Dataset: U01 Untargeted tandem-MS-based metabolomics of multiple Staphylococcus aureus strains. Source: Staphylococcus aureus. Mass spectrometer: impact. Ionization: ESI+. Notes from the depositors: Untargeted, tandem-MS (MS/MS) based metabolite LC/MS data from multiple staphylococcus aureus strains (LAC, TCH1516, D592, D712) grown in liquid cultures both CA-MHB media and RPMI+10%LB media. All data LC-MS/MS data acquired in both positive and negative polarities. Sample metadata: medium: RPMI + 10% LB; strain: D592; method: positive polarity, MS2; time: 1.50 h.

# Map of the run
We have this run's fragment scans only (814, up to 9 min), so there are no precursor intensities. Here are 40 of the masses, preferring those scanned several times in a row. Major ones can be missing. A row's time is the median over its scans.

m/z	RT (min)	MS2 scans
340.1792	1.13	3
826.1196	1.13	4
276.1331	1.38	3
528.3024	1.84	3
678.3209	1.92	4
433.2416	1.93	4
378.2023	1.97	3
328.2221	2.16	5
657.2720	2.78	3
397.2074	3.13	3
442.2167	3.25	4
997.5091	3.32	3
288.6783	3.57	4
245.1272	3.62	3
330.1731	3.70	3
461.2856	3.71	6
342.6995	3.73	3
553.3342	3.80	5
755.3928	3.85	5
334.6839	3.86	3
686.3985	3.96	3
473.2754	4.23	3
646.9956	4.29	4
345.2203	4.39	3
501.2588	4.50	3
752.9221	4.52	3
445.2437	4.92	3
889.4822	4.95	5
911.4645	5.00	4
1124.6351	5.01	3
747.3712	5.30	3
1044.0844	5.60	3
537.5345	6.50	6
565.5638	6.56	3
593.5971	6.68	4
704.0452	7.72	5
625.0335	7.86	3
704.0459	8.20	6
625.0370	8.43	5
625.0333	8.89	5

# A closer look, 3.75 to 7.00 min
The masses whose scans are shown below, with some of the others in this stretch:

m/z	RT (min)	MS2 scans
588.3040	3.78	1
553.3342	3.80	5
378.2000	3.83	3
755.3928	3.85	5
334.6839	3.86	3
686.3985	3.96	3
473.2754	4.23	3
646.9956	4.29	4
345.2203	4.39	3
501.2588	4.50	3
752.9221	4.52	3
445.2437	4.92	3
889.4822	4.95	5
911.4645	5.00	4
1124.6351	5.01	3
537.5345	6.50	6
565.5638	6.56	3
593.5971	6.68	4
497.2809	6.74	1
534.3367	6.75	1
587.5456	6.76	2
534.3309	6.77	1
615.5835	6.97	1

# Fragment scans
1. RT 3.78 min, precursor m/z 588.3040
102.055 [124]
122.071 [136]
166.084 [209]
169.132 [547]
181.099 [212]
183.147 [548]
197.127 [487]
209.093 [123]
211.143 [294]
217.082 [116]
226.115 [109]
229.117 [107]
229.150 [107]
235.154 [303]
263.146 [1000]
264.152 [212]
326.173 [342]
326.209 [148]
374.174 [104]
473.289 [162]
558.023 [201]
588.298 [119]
[M+H]+ of C29H41N5O8; a weak lead is CC(C)C(NC(=O)C1CCCN1)C(=O)NC(CCC(=O)O)C(=O)N1CCCC1C(=O)NC(Cc1ccccc1)C(=O)O or something close to it.
Peak assignments:
588.298 C29H42N5O8+ precursor
326.209 C21H28NO2+
326.173 C20H24NO3+
264.152 C10H22N3O5+
229.117 C10H17N2O4+
211.143 C11H19N2O2+
197.127 C10H17N2O2+
183.147 C10H19N2O+
181.099 C14H13+
169.132 C9H17N2O+
122.071 C6H8N3+
102.055 C4H8NO2+
Ranked candidates for C29H41N5O8 [M+H]+:
0.12 CC(C)C(NC(=O)C1CCCN1)C(=O)NC(CCC(=O)O)C(=O)N1CCCC1C(=O)NC(Cc1ccccc1)C(=O)O
0.88 other

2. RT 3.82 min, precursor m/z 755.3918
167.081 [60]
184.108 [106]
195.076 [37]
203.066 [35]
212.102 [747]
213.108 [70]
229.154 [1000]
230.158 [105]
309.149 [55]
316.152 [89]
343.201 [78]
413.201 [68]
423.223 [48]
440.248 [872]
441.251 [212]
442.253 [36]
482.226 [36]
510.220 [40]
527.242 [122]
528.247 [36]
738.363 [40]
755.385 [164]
Likely formula C33H54N8O12 ([M+H]+, ion C33H55N8O12+).
Peak assignments:
755.385 C33H55N8O12+ precursor
229.154 C11H21N2O3+
212.102 C9H14N3O3+
184.108 C8H14N3O2+
167.081 C8H11N2O2+

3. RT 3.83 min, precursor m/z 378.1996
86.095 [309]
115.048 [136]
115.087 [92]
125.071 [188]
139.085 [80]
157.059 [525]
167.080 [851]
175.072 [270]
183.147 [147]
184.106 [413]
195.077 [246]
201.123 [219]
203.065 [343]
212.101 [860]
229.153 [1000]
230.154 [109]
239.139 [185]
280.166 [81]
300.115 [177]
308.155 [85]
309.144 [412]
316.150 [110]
Likely magnesium adduct ion: MgC18H30N2O5+.

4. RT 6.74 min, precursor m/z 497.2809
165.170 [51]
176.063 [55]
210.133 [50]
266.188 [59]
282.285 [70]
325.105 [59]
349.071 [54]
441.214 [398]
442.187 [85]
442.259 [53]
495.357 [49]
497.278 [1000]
Composition C28H43NaO4P+; not identified further. This ion alone may not settle the call.

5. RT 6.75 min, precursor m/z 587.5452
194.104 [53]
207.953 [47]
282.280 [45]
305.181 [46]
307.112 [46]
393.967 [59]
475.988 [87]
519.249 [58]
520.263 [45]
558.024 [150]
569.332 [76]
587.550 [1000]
Composition C36H72N2NaO2+; not identified further. This ion alone may not settle the call.

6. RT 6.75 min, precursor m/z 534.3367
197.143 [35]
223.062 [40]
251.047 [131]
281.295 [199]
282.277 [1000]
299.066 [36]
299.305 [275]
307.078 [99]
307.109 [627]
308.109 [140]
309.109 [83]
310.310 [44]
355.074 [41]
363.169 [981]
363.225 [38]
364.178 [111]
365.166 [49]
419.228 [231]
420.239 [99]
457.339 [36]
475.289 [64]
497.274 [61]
Composition C30H49NO5P+; not identified further.
Peak assignments:
363.169 C20H28O4P+
310.310 C20H40NO+
307.109 C16H20O4P+
282.277 C18H36NO+

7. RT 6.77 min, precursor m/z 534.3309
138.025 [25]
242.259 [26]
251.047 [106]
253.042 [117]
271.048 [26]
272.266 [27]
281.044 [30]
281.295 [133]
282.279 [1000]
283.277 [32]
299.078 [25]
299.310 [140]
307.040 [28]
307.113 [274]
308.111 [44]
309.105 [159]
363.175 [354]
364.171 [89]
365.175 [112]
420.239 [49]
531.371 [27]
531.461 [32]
Composition C30H49NO5P+; not identified further. A better scan would help confirm this.

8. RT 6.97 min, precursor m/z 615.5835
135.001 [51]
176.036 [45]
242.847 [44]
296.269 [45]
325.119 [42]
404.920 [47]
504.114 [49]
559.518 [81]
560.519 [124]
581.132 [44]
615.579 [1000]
Best ion formula, uncertain: C38H76N2NaO2+. This ion alone may not settle the call.

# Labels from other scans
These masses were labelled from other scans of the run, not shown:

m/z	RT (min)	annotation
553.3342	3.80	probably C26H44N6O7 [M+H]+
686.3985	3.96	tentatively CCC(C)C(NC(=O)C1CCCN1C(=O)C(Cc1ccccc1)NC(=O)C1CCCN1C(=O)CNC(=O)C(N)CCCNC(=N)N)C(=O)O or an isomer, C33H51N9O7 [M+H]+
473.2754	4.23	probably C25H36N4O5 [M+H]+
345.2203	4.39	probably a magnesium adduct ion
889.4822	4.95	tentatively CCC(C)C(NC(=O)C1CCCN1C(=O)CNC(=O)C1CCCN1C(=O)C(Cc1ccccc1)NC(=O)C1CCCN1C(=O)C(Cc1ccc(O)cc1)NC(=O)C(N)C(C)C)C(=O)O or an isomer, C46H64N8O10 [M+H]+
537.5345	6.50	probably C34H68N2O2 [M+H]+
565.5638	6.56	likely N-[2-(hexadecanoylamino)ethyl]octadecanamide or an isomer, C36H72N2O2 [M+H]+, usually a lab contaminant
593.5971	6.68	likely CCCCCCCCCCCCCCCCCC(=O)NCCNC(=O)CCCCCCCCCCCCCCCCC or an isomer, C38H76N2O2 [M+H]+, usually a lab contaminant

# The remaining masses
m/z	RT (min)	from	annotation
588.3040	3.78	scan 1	tentatively CC(C)C(NC(=O)C1CCCN1)C(=O)NC(CCC(=O)O)C(=O)N1CCCC1C(=O)NC(Cc1ccccc1)C(=O)O or an isomer, C29H41N5O8 [M+H]+
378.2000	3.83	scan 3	probably a magnesium adduct ion
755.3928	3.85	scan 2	probably C33H54N8O12 [M+H]+
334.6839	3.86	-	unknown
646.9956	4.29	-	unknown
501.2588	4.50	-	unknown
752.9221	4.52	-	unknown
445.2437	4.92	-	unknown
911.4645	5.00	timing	probably [M+Na]+ of the molecule that gives 889.4822 (C46H64N8O10)
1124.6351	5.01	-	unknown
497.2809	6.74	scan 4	probably C28H43NaO4P+
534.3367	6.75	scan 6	C30H49NO5P+
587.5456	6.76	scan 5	probably C36H72N2NaO2+
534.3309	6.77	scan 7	probably C30H49NO5P+
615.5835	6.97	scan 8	tentatively C38H76N2NaO2+

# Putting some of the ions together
- At 4.95 min, 2 masses probably come from one molecule, tentatively CCC(C)C(NC(=O)C1CCCN1C(=O)CNC(=O)C1CCCN1C(=O)C(Cc1ccccc1)NC(=O)C1CCCN1C(=O)C(Cc1ccc(O)cc1)NC(=O)C(N)C(C)C)C(=O)O or an isomer (C46H64N8O10): 889.4822 [M+H]+ and 911.4645 [M+Na]+.